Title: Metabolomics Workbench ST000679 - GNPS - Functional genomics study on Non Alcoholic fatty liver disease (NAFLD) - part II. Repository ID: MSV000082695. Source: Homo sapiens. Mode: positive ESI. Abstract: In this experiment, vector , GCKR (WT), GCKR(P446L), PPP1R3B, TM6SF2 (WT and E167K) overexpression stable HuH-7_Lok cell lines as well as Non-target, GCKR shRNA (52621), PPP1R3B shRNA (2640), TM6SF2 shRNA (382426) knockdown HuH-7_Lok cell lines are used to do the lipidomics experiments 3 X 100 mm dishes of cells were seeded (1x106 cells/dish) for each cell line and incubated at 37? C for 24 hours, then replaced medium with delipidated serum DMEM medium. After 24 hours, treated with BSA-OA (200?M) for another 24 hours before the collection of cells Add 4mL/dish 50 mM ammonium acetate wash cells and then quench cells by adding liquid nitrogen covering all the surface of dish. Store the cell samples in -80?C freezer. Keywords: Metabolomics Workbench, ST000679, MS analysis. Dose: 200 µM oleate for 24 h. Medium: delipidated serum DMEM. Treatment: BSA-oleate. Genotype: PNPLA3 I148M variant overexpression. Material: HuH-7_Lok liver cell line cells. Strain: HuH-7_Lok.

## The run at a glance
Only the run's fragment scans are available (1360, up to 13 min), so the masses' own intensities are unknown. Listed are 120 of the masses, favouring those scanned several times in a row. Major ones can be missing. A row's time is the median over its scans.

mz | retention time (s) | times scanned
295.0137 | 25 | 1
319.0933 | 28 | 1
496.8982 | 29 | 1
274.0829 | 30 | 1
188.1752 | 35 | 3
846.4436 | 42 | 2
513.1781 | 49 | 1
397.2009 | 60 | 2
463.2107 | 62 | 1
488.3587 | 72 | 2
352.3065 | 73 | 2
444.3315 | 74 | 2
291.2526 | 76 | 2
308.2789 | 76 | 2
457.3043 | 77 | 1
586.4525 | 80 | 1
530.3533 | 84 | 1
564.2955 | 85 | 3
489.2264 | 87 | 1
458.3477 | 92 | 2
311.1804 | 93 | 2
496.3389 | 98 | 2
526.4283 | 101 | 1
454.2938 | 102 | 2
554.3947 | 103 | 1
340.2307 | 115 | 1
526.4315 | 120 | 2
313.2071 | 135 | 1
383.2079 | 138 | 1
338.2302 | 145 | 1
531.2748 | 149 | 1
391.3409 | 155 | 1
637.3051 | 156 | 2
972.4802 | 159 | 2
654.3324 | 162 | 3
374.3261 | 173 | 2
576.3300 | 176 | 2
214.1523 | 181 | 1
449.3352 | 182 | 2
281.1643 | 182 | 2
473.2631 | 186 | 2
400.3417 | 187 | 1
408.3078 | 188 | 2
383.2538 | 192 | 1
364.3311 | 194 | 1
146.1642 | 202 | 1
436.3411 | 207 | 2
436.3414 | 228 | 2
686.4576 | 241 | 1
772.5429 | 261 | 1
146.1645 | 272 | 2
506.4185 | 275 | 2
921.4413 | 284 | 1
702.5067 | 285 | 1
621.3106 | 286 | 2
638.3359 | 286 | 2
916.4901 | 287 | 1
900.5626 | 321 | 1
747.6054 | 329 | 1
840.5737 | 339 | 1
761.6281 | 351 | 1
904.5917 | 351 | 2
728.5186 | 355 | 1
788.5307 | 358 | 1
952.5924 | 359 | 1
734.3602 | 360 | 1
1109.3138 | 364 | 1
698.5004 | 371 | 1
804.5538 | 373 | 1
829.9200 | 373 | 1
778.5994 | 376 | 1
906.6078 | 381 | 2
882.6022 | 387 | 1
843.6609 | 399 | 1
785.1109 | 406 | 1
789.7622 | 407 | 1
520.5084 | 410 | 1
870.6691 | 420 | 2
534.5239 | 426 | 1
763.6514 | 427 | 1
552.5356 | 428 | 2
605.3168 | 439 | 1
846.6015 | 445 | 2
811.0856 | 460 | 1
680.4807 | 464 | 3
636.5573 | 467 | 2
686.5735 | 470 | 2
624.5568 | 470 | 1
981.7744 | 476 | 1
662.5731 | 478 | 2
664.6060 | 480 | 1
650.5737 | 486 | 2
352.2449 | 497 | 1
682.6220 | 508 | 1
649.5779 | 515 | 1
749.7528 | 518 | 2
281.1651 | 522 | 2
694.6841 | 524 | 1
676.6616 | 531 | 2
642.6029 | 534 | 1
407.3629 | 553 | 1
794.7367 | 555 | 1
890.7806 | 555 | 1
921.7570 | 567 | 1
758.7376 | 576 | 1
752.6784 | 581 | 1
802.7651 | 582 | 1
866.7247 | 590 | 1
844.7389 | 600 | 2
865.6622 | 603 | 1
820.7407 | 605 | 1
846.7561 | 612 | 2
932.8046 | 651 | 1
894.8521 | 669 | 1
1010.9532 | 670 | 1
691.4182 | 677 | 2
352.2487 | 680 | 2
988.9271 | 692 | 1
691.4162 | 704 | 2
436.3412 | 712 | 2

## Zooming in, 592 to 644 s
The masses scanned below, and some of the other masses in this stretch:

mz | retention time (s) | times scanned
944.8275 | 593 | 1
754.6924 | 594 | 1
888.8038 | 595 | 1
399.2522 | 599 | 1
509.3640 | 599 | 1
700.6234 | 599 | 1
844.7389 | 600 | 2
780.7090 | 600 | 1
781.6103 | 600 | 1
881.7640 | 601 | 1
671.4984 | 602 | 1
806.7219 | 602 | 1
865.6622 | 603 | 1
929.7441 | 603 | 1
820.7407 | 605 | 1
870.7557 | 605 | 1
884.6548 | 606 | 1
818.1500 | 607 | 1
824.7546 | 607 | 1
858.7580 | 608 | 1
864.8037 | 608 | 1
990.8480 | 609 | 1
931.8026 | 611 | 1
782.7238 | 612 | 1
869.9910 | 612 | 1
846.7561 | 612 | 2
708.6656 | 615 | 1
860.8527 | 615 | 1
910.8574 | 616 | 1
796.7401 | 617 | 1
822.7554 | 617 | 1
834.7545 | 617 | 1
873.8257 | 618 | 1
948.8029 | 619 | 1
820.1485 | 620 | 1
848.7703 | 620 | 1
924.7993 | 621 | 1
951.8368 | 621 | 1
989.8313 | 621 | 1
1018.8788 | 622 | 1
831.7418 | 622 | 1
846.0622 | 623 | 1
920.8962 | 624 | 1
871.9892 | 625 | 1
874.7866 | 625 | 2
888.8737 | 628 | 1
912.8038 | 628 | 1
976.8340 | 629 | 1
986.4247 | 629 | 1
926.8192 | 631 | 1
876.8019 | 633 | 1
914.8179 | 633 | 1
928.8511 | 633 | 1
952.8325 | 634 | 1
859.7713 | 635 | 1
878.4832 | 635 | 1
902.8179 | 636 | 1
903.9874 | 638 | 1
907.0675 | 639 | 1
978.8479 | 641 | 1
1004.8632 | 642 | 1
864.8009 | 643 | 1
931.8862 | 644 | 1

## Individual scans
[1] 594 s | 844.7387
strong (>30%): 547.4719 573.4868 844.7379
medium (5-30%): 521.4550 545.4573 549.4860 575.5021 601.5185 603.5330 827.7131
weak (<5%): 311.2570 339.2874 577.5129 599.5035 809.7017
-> triacylglycerol; TG 50:4; C53H94O6; [M+NH4]+.
Peak assignments:
521.4550: C33H61O4+
545.4573: C35H61O4+
547.4719: C35H63O4+
549.4860: C35H65O4+
573.4868: C37H65O4+
575.5021: C37H67O4+
599.5035: C39H67O4+
601.5185: C39H69O4+
603.5330: C39H71O4+
827.7131: C53H95O6+ loss of NH3
844.7379: precursor

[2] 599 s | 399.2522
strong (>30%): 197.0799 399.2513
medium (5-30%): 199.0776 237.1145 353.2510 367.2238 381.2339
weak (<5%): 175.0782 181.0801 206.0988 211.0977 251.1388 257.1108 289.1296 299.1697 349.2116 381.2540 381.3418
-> Ion formula C25H35O4+; adduct and structure open. This scan alone may not settle the call.

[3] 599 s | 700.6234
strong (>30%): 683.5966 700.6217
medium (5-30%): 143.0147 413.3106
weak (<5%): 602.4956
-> Tentatively octadecyl 3-(3-octadecoxy-3-oxopropyl)sulfanylpropanoate, CCCCCCCCCCCCCCCCCCOC(=O)CCSCCC(=O)OCCCCCCCCCCCCCCCCCC or a related isomer (C42H82O4S, [M+NH4]+). (p = 0.52).
Peak assignments:
683.5966: C42H83O4S+ loss of NH3
700.6217: precursor

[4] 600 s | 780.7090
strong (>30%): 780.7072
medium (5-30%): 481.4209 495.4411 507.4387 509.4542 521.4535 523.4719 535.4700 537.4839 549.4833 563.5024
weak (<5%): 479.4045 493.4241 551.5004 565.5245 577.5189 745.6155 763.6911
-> Lipid: TG 45:1 (C48H90O6, [M+NH4]+). Only the total of carbons and double bonds is known.
Peak assignments:
493.4241: C31H57O4+
495.4411: C31H59O4+
507.4387: C32H59O4+
509.4542: C32H61O4+
521.4535: C33H61O4+
523.4719: C33H63O4+
535.4700: C34H63O4+
537.4839: C34H65O4+
551.5004: C35H67O4+
563.5024: C36H67O4+
577.5189: C37H69O4+
780.7072: precursor

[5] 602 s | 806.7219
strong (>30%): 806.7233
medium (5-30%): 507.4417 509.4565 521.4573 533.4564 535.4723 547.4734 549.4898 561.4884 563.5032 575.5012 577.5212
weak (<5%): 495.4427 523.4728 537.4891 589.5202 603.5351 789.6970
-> Level 3: TG 47:2 | C50H92O6 | [M+NH4]+.
Peak assignments:
495.4427: C31H59O4+
507.4417: C32H59O4+
509.4565: C32H61O4+
521.4573: C33H61O4+
523.4728: C33H63O4+
533.4564: C34H61O4+
535.4723: C34H63O4+
537.4891: C34H65O4+
547.4734: C35H63O4+
549.4898: C35H65O4+
561.4884: C36H65O4+
563.5032: C36H67O4+
575.5012: C37H67O4+
577.5212: C37H69O4+
589.5202: C38H69O4+
603.5351: C39H71O4+
789.6970: C50H93O6+ loss of NH3
806.7233: precursor

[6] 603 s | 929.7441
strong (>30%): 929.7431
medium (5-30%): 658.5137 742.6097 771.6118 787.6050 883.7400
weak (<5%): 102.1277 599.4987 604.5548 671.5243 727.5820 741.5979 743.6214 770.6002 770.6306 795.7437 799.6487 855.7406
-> Precursor loses CH2O2 to 883.7400. Small ions: 102.1277 C6H16N+.

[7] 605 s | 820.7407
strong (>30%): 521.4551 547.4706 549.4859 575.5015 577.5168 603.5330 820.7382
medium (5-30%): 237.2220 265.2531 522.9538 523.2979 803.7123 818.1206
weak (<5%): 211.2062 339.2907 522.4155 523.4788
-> triacylglycerol; TG 48:2; C51H94O6; [M+NH4]+.
Peak assignments:
237.2220: C16H29O+
265.2531: C18H33O+
521.4551: C33H61O4+
522.4155: C31H56NO5+
547.4706: C35H63O4+
549.4859: C35H65O4+
575.5015: C37H67O4+
577.5168: C37H69O4+
603.5330: C39H71O4+
803.7123: C51H95O6+ loss of NH3
820.7382: precursor

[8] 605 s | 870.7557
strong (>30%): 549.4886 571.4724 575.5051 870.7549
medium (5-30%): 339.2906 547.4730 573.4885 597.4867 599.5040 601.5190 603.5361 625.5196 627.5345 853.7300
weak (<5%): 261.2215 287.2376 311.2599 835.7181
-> [M+NH4]+ of TG 52:5, C55H96O6 (rule-based lipid annotation).
Peak assignments:
261.2215: C18H29O+
287.2376: C20H31O+
311.2599: C22H33N+•
339.2906: C21H39O3+
547.4730: C35H63O4+
549.4886: C35H65O4+
571.4724: C37H63O4+
573.4885: C37H65O4+
575.5051: C37H67O4+
597.4867: C39H65O4+
599.5040: C39H67O4+
601.5190: C39H69O4+
603.5361: C39H71O4+
625.5196: C41H69O4+
627.5345: C41H71O4+
835.7181: C55H95O5+ loss of H2O + NH3
853.7300: C55H97O6+ loss of NH3
870.7549: precursor

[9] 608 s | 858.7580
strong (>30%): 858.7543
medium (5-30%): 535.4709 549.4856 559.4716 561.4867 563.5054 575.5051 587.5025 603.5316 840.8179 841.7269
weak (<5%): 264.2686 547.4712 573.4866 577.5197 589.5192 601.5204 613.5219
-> Lipid: TG 51:4 (C54H96O6, [M+NH4]+).
Peak assignments:
264.2686: C18H34N+
535.4709: C34H63O4+
547.4712: C35H63O4+
549.4856: C35H65O4+
559.4716: C36H63O4+
561.4867: C36H65O4+
563.5054: C36H67O4+
573.4866: C37H65O4+
575.5051: C37H67O4+
577.5197: C37H69O4+
587.5025: C38H67O4+
589.5192: C38H69O4+
601.5204: C39H69O4+
603.5316: C39H71O4+
613.5219: C40H69O4+
841.7269: C54H97O6+ loss of NH3
858.7543: precursor

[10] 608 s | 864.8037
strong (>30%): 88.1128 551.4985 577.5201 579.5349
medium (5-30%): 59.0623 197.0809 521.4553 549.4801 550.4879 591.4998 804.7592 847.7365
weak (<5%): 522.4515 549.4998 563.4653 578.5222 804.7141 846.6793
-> The ion is best explained as C54H106NO6+.
Peak assignments:
88.1128: C5H14N+
197.0809: C10H13O4+
521.4553: C33H61O4+
522.4515: C32H60NO4+
577.5201: C37H69O4+
579.5349: C37H71O4+

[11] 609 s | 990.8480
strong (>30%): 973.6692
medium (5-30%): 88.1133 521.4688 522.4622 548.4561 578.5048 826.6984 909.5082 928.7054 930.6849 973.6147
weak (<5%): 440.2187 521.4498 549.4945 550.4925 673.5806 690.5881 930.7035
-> Tentative composition C64H112NO6+.

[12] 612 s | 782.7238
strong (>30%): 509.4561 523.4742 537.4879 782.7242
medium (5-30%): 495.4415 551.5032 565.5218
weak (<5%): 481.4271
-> [M+NH4]+ of TG 45:0, C48H92O6 (rule-based lipid annotation). Only the total of carbons and double bonds is known.
Peak assignments:
481.4271: C30H57O4+
495.4415: C31H59O4+
509.4561: C32H61O4+
523.4742: C33H63O4+
537.4879: C34H65O4+
551.5032: C35H67O4+
565.5218: C36H69O4+
782.7242: precursor

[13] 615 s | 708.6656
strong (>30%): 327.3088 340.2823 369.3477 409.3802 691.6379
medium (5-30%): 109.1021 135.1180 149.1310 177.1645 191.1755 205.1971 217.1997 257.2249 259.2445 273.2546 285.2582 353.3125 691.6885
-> Ion formula C48H86NO2+; adduct and structure open.

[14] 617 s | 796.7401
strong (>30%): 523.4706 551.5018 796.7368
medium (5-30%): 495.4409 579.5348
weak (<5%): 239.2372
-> triacylglycerol; TG 46:0; C49H94O6; [M+NH4]+.
Peak assignments:
239.2372: C16H31O+
495.4409: C31H59O4+
523.4706: C33H63O4+
551.5018: C35H67O4+
579.5348: C37H71O4+
796.7368: precursor

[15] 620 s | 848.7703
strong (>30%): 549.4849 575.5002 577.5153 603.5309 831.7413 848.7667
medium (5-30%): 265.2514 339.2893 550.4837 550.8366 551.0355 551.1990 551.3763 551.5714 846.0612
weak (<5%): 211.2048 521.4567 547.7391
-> Level 3: TG 50:2 | C53H98O6 | [M+NH4]+.
Peak assignments:
211.2048: C14H27O+
265.2514: C18H33O+
339.2893: C21H39O3+
549.4849: C35H65O4+
550.4837: C34H64NO4+
575.5002: C37H67O4+
577.5153: C37H69O4+
603.5309: C39H71O4+
831.7413: C53H99O6+ loss of NH3
848.7667: precursor

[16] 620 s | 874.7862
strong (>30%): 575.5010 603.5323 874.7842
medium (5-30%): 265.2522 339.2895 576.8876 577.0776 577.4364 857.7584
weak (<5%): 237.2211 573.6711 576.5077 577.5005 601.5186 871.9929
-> Ion formula C55H104NO6+; adduct and structure open. (p = 1.00).
Peak assignments:
265.2522: C18H33O+
339.2895: C21H39O3+
575.5010: C37H67O4+
603.5323: C39H71O4+
857.7584: C55H101O6+ loss of NH3
874.7842: precursor

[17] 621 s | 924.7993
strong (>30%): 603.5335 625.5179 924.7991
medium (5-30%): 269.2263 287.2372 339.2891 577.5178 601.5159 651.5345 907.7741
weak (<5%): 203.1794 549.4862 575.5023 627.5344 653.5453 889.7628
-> triacylglycerol; TG 56:6; C59H102O6; [M+NH4]+.
Peak assignments:
203.1794: C15H23+
269.2263: C20H29+
287.2372: C20H31O+
339.2891: C21H39O3+
549.4862: C35H65O4+
575.5023: C37H67O4+
577.5178: C37H69O4+
601.5159: C39H69O4+
603.5335: C39H71O4+
625.5179: C41H69O4+
627.5344: C41H71O4+
651.5345: C43H71O4+
889.7628: C59H101O5+ loss of H2O + NH3
907.7741: C59H103O6+ loss of NH3
924.7991: precursor

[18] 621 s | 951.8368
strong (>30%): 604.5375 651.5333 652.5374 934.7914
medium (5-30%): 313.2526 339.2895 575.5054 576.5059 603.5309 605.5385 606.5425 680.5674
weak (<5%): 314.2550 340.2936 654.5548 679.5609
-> Tentative composition C60H112NaO6+.
Peak assignments:
313.2526: C22H33O+
339.2895: C21H39O3+
575.5054: C37H67O4+
651.5333: C41H72NaO4+
652.5374: C41H73NaO4+•

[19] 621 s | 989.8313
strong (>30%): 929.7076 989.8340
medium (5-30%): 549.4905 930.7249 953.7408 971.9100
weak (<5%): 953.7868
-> Tentative composition C63H109N2O6+. This ion alone may not settle the call. Some main peaks are unassigned, so the spectrum may be mixed.

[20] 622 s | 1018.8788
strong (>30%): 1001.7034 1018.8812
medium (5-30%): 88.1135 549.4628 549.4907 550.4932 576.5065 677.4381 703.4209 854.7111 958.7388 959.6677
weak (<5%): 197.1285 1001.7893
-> Tentative composition C66H116NO6+.

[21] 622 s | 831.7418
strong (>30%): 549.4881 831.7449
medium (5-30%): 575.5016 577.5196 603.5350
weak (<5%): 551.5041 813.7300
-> Appears at about the same time as scan 15, and together they fit one molecule, C53H98O6, as [M+NH4]+ there and [M+H]+ here. So this ion is probably C53H99O6+.
Peak assignments:
549.4881: C35H65O4+
575.5016: C37H67O4+
577.5196: C37H69O4+
603.5350: C39H71O4+
813.7300: C53H97O5+ loss of H2O
831.7449: precursor

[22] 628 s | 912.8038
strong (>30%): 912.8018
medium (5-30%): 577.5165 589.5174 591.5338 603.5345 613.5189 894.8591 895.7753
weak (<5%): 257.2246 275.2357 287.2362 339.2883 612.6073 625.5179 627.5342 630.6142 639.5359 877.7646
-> Lipid: TG 55:5 (C58H102O6, [M+NH4]+).
Peak assignments:
257.2246: C19H29+
275.2357: C19H31O+
287.2362: C20H31O+
339.2883: C21H39O3+
577.5165: C37H69O4+
589.5174: C38H69O4+
591.5338: C38H71O4+
603.5345: C39H71O4+
612.6073: C42H78NO+
613.5189: C40H69O4+
625.5179: C41H69O4+
627.5342: C41H71O4+
630.6142: C42H80NO2+
639.5359: C42H71O4+
877.7646: C58H101O5+ loss of H2O + NH3
895.7753: C58H103O6+ loss of NH3
912.8018: precursor

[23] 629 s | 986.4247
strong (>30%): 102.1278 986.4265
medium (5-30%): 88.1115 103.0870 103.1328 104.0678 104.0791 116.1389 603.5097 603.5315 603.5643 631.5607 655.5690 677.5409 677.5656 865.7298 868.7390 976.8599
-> Small ions: 103.0870 C4H11N2O+, 102.1278 C6H16N+, 88.1115 C5H14N+.

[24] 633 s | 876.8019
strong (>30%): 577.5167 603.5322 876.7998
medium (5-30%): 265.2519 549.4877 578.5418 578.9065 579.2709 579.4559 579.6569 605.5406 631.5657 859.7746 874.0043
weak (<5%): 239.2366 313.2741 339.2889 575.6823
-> Lipid: TG 52:2 (C55H102O6, [M+NH4]+). Only the total of carbons and double bonds is known.
Peak assignments:
265.2519: C18H33O+
339.2889: C21H39O3+
549.4877: C35H65O4+
577.5167: C37H69O4+
603.5322: C39H71O4+
631.5657: C41H75O4+
859.7746: C55H103O6+ loss of NH3
876.7998: precursor

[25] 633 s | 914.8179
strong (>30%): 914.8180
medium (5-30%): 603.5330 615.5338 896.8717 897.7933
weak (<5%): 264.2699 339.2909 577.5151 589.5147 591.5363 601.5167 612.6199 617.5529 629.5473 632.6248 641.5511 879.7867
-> triacylglycerol; TG 55:4; C58H104O6; [M+NH4]+. Sum composition; the individual chains are not resolved.
Peak assignments:
264.2699: C18H34N+
339.2909: C21H39O3+
577.5151: C37H69O4+
591.5363: C38H71O4+
601.5167: C39H69O4+
603.5330: C39H71O4+
615.5338: C40H71O4+
617.5529: C40H73O4+
629.5473: C41H73O4+
641.5511: C42H73O4+
897.7933: C58H105O6+ loss of NH3
914.8180: precursor

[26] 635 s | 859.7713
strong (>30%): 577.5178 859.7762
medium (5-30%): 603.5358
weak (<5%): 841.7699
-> Comes out with scan 24, and together they fit one molecule, C55H102O6, as [M+NH4]+ there and [M+H]+ here. That would make the ion C55H103O6+.
Peak assignments:
577.5178: C37H69O4+
603.5358: C39H71O4+
859.7762: precursor

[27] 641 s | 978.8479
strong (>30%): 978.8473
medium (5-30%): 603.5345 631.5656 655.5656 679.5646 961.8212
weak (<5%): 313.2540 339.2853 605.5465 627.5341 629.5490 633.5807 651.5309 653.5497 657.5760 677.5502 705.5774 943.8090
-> Level 3: TG 60:7 | C63H108O6 | [M+NH4]+. Only the total of carbons and double bonds is known.
Peak assignments:
313.2540: C22H33O+
603.5345: C39H71O4+
605.5465: C39H73O4+
627.5341: C41H71O4+
629.5490: C41H73O4+
631.5656: C41H75O4+
633.5807: C41H77O4+
651.5309: C43H71O4+
653.5497: C43H73O4+
655.5656: C43H75O4+
677.5502: C45H73O4+
679.5646: C45H75O4+
705.5774: C47H77O4+
943.8090: C63H107O5+ loss of H2O + NH3
961.8212: C63H109O6+ loss of NH3
978.8473: precursor

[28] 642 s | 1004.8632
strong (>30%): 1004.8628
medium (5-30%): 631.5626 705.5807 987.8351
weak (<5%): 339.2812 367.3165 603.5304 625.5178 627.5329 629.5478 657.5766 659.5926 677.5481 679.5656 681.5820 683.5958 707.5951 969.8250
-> triacylglycerol; TG 62:8; C65H110O6; [M+NH4]+.
Peak assignments:
603.5304: C39H71O4+
625.5178: C41H69O4+
627.5329: C41H71O4+
629.5478: C41H73O4+
631.5626: C41H75O4+
659.5926: C43H79O4+
677.5481: C45H73O4+
679.5656: C45H75O4+
681.5820: C45H77O4+
683.5958: C45H79O4+
705.5807: C47H77O4+
707.5951: C47H79O4+
969.8250: C65H109O5+ loss of H2O + NH3
987.8351: C65H111O6+ loss of NH3
1004.8628: precursor

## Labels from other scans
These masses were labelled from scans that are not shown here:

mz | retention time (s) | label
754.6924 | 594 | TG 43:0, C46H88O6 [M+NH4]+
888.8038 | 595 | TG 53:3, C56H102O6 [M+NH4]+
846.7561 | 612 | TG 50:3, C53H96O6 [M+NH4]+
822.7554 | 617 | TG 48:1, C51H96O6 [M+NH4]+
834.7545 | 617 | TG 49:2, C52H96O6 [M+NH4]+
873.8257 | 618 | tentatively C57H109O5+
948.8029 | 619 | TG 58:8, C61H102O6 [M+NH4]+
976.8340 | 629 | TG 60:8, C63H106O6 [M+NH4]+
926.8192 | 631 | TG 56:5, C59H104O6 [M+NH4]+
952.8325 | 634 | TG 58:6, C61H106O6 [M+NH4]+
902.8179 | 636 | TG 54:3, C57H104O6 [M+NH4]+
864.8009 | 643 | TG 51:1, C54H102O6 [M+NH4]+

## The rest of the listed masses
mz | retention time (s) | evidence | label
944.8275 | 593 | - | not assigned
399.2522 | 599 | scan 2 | probably C25H35O4+
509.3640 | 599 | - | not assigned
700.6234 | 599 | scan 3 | tentatively octadecyl 3-(3-octadecoxy-3-oxopropyl)sulfanylpropanoate or an isomer, C42H82O4S [M+NH4]+, usually a lab contaminant
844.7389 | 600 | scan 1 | TG 50:4, C53H94O6 [M+NH4]+
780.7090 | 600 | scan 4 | TG 45:1, C48H90O6 [M+NH4]+
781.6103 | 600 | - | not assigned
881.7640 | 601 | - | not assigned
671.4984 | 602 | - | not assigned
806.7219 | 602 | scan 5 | TG 47:2, C50H92O6 [M+NH4]+
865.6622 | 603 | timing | probably [M+K]+ of the molecule that gives 844.7389 (TG 50:4)
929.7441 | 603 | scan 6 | not assigned
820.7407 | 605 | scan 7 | TG 48:2, C51H94O6 [M+NH4]+
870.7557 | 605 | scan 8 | TG 52:5, C55H96O6 [M+NH4]+
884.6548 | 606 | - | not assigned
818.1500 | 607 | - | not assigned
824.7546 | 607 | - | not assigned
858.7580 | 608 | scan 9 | TG 51:4, C54H96O6 [M+NH4]+
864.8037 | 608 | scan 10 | C54H106NO6+
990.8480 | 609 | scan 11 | tentatively C64H112NO6+
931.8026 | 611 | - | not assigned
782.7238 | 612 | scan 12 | TG 45:0, C48H92O6 [M+NH4]+
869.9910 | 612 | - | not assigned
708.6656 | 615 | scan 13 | probably C48H86NO2+
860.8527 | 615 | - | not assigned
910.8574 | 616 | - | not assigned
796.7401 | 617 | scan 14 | TG 46:0, C49H94O6 [M+NH4]+
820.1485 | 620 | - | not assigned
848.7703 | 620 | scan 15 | TG 50:2, C53H98O6 [M+NH4]+
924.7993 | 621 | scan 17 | TG 56:6, C59H102O6 [M+NH4]+
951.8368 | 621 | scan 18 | tentatively C60H112NaO6+
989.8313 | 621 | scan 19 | tentatively C63H109N2O6+ (the spectrum may be mixed)
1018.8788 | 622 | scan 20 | tentatively C66H116NO6+
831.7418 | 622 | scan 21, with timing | probably [M+H]+ of the molecule that gives 848.7703 (TG 50:2)
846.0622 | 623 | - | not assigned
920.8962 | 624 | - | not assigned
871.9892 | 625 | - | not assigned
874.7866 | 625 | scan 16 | C55H104NO6+
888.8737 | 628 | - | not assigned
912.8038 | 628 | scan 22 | TG 55:5, C58H102O6 [M+NH4]+
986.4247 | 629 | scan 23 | not assigned
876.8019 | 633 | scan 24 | TG 52:2, C55H102O6 [M+NH4]+
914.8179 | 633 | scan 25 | TG 55:4, C58H104O6 [M+NH4]+
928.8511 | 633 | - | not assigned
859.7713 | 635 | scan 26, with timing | probably [M+H]+ of the molecule that gives 876.8019 (TG 52:2)
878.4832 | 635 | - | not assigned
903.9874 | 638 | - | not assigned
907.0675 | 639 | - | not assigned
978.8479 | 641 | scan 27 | TG 60:7, C63H108O6 [M+NH4]+
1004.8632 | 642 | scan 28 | TG 62:8, C65H110O6 [M+NH4]+
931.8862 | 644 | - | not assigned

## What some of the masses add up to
- At 600 s, 2 masses probably come from one molecule, TG 50:4 (C53H94O6): 844.7389 [M+NH4]+ and 865.6622 [M+K]+.
- At 620 s, 2 masses probably come from one molecule, TG 50:2 (C53H98O6): 848.7703 [M+NH4]+ and 831.7418 [M+H]+.
- At 633 s, 2 masses probably come from one molecule, TG 52:2 (C55H102O6): 876.8019 [M+NH4]+ and 859.7713 [M+H]+.